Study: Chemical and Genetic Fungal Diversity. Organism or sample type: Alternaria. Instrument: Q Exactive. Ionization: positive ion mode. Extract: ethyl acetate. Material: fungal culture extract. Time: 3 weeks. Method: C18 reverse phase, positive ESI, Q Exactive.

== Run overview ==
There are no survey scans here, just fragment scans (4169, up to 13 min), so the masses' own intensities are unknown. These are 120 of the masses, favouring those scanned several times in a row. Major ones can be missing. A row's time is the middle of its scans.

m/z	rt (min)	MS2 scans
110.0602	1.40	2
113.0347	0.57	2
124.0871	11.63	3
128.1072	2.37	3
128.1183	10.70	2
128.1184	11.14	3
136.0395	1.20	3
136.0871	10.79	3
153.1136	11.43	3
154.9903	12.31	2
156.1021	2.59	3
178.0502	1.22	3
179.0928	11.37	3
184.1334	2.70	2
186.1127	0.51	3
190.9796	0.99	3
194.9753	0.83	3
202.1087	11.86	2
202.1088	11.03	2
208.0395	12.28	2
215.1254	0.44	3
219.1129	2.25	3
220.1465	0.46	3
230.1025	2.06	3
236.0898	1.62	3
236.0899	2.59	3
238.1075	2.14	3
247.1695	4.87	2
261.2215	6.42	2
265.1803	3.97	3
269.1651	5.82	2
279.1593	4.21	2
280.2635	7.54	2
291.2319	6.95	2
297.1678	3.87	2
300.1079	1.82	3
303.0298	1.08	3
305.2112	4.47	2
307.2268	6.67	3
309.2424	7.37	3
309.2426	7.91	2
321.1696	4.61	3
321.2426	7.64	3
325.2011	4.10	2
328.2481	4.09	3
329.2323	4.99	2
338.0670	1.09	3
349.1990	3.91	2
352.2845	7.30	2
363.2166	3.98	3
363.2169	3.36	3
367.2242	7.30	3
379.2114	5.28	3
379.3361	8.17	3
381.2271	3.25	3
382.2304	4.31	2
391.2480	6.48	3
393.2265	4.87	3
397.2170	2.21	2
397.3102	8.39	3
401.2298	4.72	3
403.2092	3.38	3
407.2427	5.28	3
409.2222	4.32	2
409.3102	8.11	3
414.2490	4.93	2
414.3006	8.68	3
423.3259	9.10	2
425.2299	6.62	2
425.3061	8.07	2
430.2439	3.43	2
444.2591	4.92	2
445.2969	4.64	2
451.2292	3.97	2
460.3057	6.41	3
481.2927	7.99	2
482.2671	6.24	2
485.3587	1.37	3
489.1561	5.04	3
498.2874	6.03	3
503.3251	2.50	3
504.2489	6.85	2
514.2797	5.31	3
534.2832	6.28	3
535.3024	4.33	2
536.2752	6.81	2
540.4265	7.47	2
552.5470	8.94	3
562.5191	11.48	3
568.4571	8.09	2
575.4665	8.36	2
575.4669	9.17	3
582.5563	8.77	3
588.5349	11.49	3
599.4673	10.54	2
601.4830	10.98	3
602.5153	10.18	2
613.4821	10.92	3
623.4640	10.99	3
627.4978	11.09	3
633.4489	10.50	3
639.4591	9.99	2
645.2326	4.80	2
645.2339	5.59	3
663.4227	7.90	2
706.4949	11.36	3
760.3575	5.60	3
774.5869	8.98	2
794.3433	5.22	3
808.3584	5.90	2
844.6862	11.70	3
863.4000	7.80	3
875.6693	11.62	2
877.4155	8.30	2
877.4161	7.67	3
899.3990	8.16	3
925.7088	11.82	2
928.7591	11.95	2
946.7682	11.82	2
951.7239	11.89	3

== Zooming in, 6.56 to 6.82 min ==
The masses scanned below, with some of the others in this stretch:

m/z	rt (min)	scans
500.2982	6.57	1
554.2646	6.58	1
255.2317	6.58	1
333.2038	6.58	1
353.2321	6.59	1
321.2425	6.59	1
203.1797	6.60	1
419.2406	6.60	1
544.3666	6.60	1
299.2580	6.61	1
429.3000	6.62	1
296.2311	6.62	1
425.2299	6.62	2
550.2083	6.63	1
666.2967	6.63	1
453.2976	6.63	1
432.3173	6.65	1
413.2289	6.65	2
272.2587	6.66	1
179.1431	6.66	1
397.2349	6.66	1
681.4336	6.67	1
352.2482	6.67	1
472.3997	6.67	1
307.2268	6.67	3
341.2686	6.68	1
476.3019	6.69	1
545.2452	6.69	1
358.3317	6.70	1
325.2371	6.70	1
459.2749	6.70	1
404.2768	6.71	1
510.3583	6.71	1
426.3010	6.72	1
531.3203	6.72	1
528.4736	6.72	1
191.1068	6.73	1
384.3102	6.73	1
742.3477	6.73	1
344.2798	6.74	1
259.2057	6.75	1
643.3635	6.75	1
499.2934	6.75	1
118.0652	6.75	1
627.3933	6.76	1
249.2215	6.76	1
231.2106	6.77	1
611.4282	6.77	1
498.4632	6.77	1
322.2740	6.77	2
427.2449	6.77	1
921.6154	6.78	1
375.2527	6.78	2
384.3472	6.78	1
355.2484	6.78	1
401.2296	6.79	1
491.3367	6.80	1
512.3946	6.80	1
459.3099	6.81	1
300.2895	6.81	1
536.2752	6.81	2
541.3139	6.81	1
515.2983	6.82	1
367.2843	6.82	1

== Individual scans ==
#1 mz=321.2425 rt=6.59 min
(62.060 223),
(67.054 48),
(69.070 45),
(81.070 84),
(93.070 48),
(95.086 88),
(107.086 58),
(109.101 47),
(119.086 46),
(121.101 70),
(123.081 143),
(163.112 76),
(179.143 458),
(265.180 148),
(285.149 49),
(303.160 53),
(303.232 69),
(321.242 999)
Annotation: Tentatively the lipid FA 20:4;O (C20H32O3, [M+H]+). Estimated probability 0.51.
Assigned peaks:
  321.242 precursor
  303.232 C20H31O2+ (H2O lost)
  265.180 C16H25O3+ (C4H8 lost)
  179.143 C12H19O+ (C8H14O2 lost)
  163.112 C11H15O+ (C9H18O2 lost)
  123.081 C8H11O+ (C12H22O2 lost)
  119.086 C9H11+
  109.101 C8H13+
  107.086 C8H11+
  95.086 C7H11+
  93.070 C7H9+
  81.070 C6H9+
  69.070 C5H9+
  67.054 C5H7+

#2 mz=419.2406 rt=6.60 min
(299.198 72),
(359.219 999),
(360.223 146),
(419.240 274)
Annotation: Tentative composition C22H36NaO6+. Estimated probability 0.51.
Assigned peaks:
  419.240 precursor
  359.219 C20H32NaO4+ (C2H4O2 lost)
  299.198 C18H28NaO2+ (C4H8O4 lost)

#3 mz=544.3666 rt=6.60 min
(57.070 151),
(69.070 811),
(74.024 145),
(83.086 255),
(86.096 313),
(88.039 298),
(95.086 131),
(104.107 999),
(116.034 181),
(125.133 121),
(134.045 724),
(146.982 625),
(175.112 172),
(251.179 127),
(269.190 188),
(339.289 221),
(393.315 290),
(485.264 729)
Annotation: By mass alone: 125.133 C9H17+, 116.034 C4H6NO3+, 104.107 C5H14NO+, 95.086 C7H11+, 88.039 C3H6NO2+, 86.096 C5H12N+, 83.086 C6H11+, 74.024 C2H4NO2+, 69.070 C5H9+, 57.070 C4H9+. Possible markers: 104.107 (choline).

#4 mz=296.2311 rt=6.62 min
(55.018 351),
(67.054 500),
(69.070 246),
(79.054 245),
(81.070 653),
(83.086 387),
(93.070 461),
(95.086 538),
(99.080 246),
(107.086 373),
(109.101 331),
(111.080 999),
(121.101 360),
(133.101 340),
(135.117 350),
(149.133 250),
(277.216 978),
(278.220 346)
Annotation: Composition C18H31O3+; not identified further. The selected precursor is its M+1 isotope peak. Estimated probability 0.91.

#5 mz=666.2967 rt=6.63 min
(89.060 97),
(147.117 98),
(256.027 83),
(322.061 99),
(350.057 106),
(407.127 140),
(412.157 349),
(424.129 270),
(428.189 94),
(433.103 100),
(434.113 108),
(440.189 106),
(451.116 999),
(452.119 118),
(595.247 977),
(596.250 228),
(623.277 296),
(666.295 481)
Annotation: By mass alone: 147.117 C11H15+, 89.060 C4H9O2+.

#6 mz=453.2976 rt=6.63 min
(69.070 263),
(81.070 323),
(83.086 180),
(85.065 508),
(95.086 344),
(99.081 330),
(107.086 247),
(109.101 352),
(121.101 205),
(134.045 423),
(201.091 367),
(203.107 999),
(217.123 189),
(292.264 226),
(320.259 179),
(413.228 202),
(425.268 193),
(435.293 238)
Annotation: By mass alone: 109.101 C8H13+, 107.086 C8H11+, 99.081 C6H11O+, 95.086 C7H11+, 85.065 C5H9O+, 83.086 C6H11+, 81.070 C6H9+, 69.070 C5H9+.

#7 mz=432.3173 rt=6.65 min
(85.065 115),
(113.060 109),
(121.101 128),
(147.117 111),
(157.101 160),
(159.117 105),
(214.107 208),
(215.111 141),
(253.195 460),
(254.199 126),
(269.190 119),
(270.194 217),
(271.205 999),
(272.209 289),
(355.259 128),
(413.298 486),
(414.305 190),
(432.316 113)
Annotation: By mass alone: 159.117 C12H15+, 157.101 C12H13+, 147.117 C11H15+, 113.060 C6H9O2+, 85.065 C5H9O+.

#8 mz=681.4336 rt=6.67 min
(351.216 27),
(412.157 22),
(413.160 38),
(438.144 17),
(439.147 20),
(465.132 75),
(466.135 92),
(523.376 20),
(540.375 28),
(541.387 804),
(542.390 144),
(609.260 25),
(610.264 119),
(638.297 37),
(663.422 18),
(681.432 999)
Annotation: Candidate ion formulas, none certain: C36H61N2O10+, score 0.48.

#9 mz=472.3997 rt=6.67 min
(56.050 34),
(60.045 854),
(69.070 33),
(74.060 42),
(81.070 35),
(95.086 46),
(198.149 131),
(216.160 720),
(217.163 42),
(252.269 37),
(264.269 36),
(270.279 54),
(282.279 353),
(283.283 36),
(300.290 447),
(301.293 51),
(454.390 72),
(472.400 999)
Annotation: Tentatively the lipid Cer 27:1;O4 (C27H53NO5, [M+H]+). Estimated probability 0.68.
Assigned peaks:
  472.400 precursor
  454.390 C27H52NO4+ (H2O lost)
  300.290 C18H38NO2+ (C9H16O3 lost)
  282.279 C18H36NO+ (C9H18O4 lost)
  270.279 C17H36NO+
  264.269 C18H34N+
  252.269 C17H34N+
  216.160 C11H22NO3+
  198.149 C11H20NO2+
  95.086 C7H11+
  81.070 C6H9+
  74.060 C3H8NO+
  60.045 C2H6NO+
  56.050 C3H6N+

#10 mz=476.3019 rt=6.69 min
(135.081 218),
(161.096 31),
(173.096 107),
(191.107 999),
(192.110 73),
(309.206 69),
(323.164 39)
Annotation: [M+NH4]+ of C27H38O6, probably CCCCOCCOCC(O)COc1ccc(C(C)(C)c2ccc(OCC3CO3)cc2)cc1. Estimated probability 0.78.
Structure candidates for C27H38O6 [M+NH4]+, most likely first:
  CCCCOCCOCC(O)COc1ccc(C(C)(C)c2ccc(OCC3CO3)cc2)cc1: 0.78
  something else: 0.22
Assigned peaks:
  309.206 C18H29O4+ from *C(C)(C)c1ccc(OCC(O)COCCOCCCC)cc1
  191.107 C12H15O2+ from *C(C)(C)c1ccc(OCC2CO2)cc1
  173.096 C12H13O+
  135.081 C9H11O+

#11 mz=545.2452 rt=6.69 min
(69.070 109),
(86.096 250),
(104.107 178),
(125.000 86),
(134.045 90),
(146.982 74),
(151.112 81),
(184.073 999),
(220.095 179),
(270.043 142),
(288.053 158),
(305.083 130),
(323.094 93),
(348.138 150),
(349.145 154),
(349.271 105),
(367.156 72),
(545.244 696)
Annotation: By mass alone: 151.112 C10H15O+, 104.107 C5H14NO+, 86.096 C5H12N+, 69.070 C5H9+. Possible markers: 104.107 (choline).

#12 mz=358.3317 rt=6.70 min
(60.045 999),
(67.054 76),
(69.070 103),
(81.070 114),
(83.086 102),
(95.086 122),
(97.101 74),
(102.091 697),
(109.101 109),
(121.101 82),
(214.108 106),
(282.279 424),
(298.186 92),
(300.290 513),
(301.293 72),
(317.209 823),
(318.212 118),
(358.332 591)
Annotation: Ion C21H44NO3+, likely [M+H]+ of C21H43NO3; structure open. A better scan would help confirm this. Estimated probability 0.79.
Assigned peaks:
  358.332 precursor
  300.290 C18H38NO2+ (C3H6O lost)
  282.279 C18H36NO+ (C3H8O2 lost)
  109.101 C8H13+
  102.091 C5H12NO+
  97.101 C7H13+
  95.086 C7H11+
  83.086 C6H11+
  81.070 C6H9+
  69.070 C5H9+
  67.054 C5H7+
  60.045 C2H6NO+

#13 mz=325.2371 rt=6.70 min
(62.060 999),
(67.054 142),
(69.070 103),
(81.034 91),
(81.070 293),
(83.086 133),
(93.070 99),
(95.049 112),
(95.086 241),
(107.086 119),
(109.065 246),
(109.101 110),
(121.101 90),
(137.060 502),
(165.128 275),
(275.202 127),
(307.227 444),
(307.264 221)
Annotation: Ion C19H33O4+, likely [M+H]+ of C19H32O4; structure open. Estimated probability 0.92.
Assigned peaks:
  307.227 C19H31O3+ (H2O lost)
  275.202 C18H27O2+
  165.128 C11H17O+ (C8H16O3 lost)
  137.060 C8H9O2+ (C11H24O2 lost)
  109.101 C8H13+
  109.065 C7H9O+
  107.086 C8H11+
  95.086 C7H11+
  95.049 C6H7O+
  93.070 C7H9+
  83.086 C6H11+
  81.070 C6H9+
  81.034 C5H5O+
  69.070 C5H9+
  67.054 C5H7+

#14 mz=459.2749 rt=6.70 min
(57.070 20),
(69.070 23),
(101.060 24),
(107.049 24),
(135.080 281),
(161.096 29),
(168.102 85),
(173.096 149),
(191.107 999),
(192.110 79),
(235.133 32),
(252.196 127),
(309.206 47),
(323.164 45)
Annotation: Tentatively CCCCOCCOCC(O)COc1ccc(C(C)(C)c2ccc(OCC3CO3)cc2)cc1 (C27H38O6, [M+H]+). Estimated probability 0.70.
Structure candidates for C27H38O6 [M+H]+, most likely first:
  CCCCOCCOCC(O)COc1ccc(C(C)(C)c2ccc(OCC3CO3)cc2)cc1: 0.70
  something else: 0.30
Assigned peaks:
  309.206 C18H29O4+ (C9H10O2 lost)
  191.107 C12H15O2+
  173.096 C12H13O+
  135.080 C9H11O+

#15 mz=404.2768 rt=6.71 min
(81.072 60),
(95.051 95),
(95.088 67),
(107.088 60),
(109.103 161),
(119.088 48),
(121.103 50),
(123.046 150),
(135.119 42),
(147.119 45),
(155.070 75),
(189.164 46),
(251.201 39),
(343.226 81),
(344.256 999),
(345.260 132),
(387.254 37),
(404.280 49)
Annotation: Tentative composition C22H39NNaO4+. Another ion of the same compound would help confirm this. Estimated probability 0.88.
Assigned peaks:
  404.280 precursor
  344.256 C20H35NNaO2+ (C2H4O2 lost)
  189.164 C14H21+
  155.070 C8H11O3+

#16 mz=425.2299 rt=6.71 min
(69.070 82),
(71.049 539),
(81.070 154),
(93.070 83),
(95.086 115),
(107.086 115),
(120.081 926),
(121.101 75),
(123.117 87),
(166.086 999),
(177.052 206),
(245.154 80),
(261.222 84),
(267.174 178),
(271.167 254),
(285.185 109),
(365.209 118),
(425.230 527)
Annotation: Mass differences fit C2H4O2 to 365.209. By mass alone: 123.117 C9H15+, 120.081 C8H10N+, 107.086 C8H11+, 95.086 C7H11+, 93.070 C7H9+, 81.070 C6H9+, 71.049 C4H7O+, 69.070 C5H9+. Possible markers: 120.081 (phenylalanine immonium).

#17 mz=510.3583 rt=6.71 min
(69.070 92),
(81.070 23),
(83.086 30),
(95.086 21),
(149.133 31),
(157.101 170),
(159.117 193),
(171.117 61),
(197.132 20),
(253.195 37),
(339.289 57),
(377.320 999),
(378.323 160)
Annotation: Tentative composition C32H48NO4+. Estimated probability 0.88.
Assigned peaks:
  377.320 C28H41+ (C4H7NO4 lost)
  339.289 C21H39O3+ (C11H9NO lost)
  171.117 C13H15+
  159.117 C12H15+
  157.101 C12H13+
  69.070 C5H9+

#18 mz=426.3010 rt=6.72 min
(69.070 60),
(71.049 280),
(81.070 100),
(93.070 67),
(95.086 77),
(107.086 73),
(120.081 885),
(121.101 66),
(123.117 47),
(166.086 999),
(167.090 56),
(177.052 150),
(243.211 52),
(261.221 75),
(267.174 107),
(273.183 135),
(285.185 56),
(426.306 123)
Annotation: [M+H]+ of C27H39NO3. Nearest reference: FA 18:3 amide of phenylalanine; the fit is partial. Double-bond position and branching are not determined.
Assigned peaks:
  261.221 C18H29O+ (C9H11NO2 lost)
  243.211 C18H27+ (C9H13NO3 lost)
  166.086 C9H12NO2+
  123.117 C9H15+
  120.081 C8H10N+
  107.086 C8H11+
  95.086 C7H11+
  93.070 C7H9+
  81.070 C6H9+
  69.070 C5H9+

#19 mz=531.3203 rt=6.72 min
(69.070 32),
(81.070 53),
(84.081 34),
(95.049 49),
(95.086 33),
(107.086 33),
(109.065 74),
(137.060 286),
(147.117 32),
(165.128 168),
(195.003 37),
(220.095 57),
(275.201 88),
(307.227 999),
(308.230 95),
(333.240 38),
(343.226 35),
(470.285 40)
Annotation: By mass alone: 165.128 C11H17O+, 137.060 C8H9O2+, 109.065 C7H9O+, 81.070 C6H9+.

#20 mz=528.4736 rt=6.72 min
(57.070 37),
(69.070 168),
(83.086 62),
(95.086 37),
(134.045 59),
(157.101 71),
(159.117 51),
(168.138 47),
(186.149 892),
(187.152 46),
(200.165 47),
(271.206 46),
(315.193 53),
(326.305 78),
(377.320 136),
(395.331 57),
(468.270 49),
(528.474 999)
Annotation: Tentative composition C30H62N3O4+. Estimated probability 0.56.
Assigned peaks:
  528.474 precursor
  326.305 C20H40NO2+
  271.206 C19H27O+
  200.165 C11H22NO2+
  186.149 C10H20NO2+
  168.138 C10H18NO+
  159.117 C12H15+
  157.101 C12H13+
  134.045 C4H8NO4+
  95.086 C7H11+
  83.086 C6H11+
  69.070 C5H9+
  57.070 C4H9+

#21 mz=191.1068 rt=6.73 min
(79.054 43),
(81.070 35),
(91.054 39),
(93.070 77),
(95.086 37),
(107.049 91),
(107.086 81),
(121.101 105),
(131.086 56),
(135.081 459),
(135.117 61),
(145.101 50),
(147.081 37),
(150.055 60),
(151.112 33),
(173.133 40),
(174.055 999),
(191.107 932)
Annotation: Composition C12H15O2+; not identified further.

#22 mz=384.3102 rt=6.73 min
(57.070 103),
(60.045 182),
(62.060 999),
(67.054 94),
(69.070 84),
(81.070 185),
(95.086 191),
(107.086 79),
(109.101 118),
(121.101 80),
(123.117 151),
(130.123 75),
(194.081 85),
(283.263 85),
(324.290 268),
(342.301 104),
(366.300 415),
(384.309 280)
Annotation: Tentative composition C22H42NO4+. Estimated probability 0.78.
Assigned peaks:
  384.309 precursor
  366.300 C22H40NO3+ (H2O lost)
  342.301 C20H40NO3+ (C2H2O lost)
  324.290 C20H38NO2+ (C2H4O2 lost)
  283.263 C18H35O2+ (C4H7NO2 lost)
  130.123 C7H16NO+
  123.117 C9H15+
  109.101 C8H13+
  107.086 C8H11+
  95.086 C7H11+
  81.070 C6H9+
  69.070 C5H9+
  67.054 C5H7+
  62.060 C2H8NO+
  60.045 C2H6NO+
  57.070 C4H9+

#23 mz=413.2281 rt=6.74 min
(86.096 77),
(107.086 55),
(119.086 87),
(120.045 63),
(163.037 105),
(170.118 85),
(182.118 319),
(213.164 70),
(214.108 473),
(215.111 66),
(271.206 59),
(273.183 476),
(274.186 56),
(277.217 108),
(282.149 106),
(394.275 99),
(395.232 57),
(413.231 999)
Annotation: By mass alone: 170.118 C9H16NO2+, 119.086 C9H11+, 107.086 C8H11+, 86.096 C5H12N+. Possible markers: 86.096 (leucine or isoleucine immonium).

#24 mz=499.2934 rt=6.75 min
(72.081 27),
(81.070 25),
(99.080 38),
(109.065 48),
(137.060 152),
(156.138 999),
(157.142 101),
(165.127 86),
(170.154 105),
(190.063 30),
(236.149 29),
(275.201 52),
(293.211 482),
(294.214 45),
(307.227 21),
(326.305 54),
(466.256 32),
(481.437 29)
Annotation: By mass alone: 170.154 C10H20NO+, 165.127 C11H17O+, 156.138 C9H18NO+, 137.060 C8H9O2+.

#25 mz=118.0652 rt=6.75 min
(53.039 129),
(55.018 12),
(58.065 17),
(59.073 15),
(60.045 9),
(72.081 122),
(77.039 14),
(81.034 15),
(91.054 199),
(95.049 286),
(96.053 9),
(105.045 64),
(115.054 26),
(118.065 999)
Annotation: Composition C8H8N+; not identified further.

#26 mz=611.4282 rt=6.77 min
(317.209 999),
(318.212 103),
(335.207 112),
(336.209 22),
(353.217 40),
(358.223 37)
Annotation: Tentatively the lipid FA 18:3;O (C18H30O3, [2M+Na]+). Another ion of the same compound would help confirm this. Estimated probability 0.51.
Assigned peaks:
  317.209 C18H30NaO3+

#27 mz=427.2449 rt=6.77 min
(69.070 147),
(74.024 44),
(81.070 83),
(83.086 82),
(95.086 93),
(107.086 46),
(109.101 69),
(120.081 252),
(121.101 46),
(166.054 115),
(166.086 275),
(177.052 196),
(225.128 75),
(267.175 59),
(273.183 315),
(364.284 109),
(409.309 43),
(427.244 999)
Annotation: By mass alone: 120.081 C8H10N+, 109.101 C8H13+, 107.086 C8H11+, 95.086 C7H11+, 83.086 C6H11+, 81.070 C6H9+, 74.024 C2H4NO2+, 69.070 C5H9+. Possible markers: 120.081 (phenylalanine immonium).

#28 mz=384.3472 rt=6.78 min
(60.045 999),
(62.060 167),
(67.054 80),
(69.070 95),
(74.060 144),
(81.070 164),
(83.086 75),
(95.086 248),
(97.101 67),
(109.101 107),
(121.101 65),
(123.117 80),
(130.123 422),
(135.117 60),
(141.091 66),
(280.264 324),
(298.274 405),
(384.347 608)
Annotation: Tentatively the lipid Cer 23:1;O2 (C23H45NO3, [M+H]+). Estimated probability 0.53.
Assigned peaks:
  384.347 precursor
  298.274 C18H36NO2+ (C5H10O lost)
  280.264 C18H34NO+ (C5H12O2 lost)
  141.091 C8H13O2+
  135.117 C10H15+
  130.123 C7H16NO+
  123.117 C9H15+
  109.101 C8H13+
  97.101 C7H13+
  95.086 C7H11+
  83.086 C6H11+
  81.070 C6H9+
  74.060 C3H8NO+
  69.070 C5H9+
  67.054 C5H7+
  62.060 C2H8NO+
  60.045 C2H6NO+

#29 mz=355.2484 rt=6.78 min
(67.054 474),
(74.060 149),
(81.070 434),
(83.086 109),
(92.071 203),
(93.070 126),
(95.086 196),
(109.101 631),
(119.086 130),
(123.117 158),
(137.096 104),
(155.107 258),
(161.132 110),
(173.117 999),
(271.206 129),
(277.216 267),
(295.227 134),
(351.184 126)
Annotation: Composition C20H35O5+; not identified further. Estimated probability 1.00.
Assigned peaks:
  295.227 C18H31O3+ (C2H4O2 lost)
  277.216 C18H29O2+ (C2H6O3 lost)
  271.206 C19H27O+
  173.117 C9H17O3+ (C11H18O2 lost)
  161.132 C12H17+ (C8H18O5 lost)
  155.107 C9H15O2+
  137.096 C9H13O+
  123.117 C9H15+
  119.086 C9H11+
  109.101 C8H13+
  95.086 C7H11+
  93.070 C7H9+
  83.086 C6H11+
  81.070 C6H9+
  67.054 C5H7+

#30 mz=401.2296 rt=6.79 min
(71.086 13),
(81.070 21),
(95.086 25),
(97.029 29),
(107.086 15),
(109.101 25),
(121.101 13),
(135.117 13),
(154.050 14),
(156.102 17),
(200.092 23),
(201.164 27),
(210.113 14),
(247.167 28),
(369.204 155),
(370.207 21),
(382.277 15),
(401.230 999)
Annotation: Tentative composition C22H34NaO5+. Estimated probability 0.83.
Assigned peaks:
  401.230 precursor
  369.204 C21H30NaO4+ (CH4O lost)
  247.167 C14H24NaO2+ (C8H10O3 lost)
  201.164 C15H21+
  135.117 C10H15+
  109.101 C8H13+
  107.086 C8H11+
  97.029 C5H5O2+
  95.086 C7H11+
  81.070 C6H9+
  71.086 C5H11+

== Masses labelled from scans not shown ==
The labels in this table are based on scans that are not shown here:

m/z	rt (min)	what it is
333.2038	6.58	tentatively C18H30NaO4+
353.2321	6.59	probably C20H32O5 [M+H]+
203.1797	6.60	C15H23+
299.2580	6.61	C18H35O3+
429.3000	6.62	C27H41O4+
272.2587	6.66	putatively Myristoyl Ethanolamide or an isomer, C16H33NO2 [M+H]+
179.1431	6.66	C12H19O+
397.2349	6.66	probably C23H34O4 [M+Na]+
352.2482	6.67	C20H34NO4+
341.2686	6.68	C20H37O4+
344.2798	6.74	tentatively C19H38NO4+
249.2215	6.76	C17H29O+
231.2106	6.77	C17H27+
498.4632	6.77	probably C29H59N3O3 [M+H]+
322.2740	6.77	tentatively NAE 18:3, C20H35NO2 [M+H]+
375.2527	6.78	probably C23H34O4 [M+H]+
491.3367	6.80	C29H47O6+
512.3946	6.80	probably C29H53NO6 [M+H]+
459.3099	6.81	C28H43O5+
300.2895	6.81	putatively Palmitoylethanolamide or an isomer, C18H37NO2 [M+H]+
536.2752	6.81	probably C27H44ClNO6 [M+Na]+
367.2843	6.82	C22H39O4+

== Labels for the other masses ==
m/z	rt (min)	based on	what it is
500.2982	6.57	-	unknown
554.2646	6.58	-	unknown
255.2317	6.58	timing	probably [M+H-NH3]+ of the molecule that gives 272.2587 (putatively Myristoyl Ethanolamide or an isomer)
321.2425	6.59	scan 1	tentatively FA 20:4;O, C20H32O3 [M+H]+
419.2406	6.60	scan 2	tentatively C22H36NaO6+
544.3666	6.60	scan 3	unknown
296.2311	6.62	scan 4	perhaps an isotope peak of C18H31O3+
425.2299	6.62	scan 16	unknown
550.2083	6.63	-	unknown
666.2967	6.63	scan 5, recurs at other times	unknown (perhaps background, or a peak's tail)
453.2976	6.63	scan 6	unknown
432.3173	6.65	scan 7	unknown
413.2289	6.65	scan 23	unknown
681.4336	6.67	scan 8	unknown
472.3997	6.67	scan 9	tentatively Cer 27:1;O4, C27H53NO5 [M+H]+
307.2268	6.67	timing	probably [M+H-H2O]+ of the molecule that gives 325.2371 (C19H32O4)
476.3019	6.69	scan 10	likely CCCCOCCOCC(O)COc1ccc(C(C)(C)c2ccc(OCC3CO3)cc2)cc1, C27H38O6 [M+NH4]+, usually a lab contaminant
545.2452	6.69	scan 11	unknown
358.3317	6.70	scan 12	probably C21H43NO3 [M+H]+
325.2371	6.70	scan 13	probably C19H32O4 [M+H]+
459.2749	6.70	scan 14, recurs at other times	tentatively CCCCOCCOCC(O)COc1ccc(C(C)(C)c2ccc(OCC3CO3)cc2)cc1, C27H38O6 [M+H]+, usually a lab contaminant (perhaps background, or a peak's tail)
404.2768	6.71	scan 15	tentatively C22H39NNaO4+
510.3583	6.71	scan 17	tentatively C32H48NO4+
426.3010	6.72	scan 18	tentatively FA 18:3 amide of phenylalanine or an isomer, C27H39NO3 [M+H]+
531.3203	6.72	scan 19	unknown
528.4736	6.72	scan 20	tentatively C30H62N3O4+
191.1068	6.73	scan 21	probably C12H15O2+
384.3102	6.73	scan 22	tentatively C22H42NO4+
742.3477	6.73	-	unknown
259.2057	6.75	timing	probably [M+H-2H2O]+ of the molecule that gives 611.4282 (tentatively FA 18:3;O)
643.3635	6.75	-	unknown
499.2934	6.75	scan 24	unknown
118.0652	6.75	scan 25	probably C8H8N+
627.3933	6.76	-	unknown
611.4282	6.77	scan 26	tentatively FA 18:3;O, C18H30O3 [2M+Na]+
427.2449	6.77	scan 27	unknown
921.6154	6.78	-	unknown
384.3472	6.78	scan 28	tentatively Cer 23:1;O2, C23H45NO3 [M+H]+
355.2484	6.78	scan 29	C20H35O5+
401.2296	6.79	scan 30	tentatively C22H34NaO5+
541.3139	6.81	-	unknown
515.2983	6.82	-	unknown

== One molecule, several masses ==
- At 6.66 min, 2 masses probably come from one molecule, putatively Myristoyl Ethanolamide or an isomer (C16H33NO2): 272.2587 [M+H]+ and 255.2317 [M+H-NH3]+.
- At 6.70 min, 2 masses probably come from one molecule, C19H32O4: 325.2371 [M+H]+ and 307.2268 [M+H-H2O]+.
- At 6.77 min, 2 masses probably come from one molecule, tentatively FA 18:3;O (C18H30O3): 611.4282 [2M+Na]+ and 259.2057 [M+H-2H2O]+.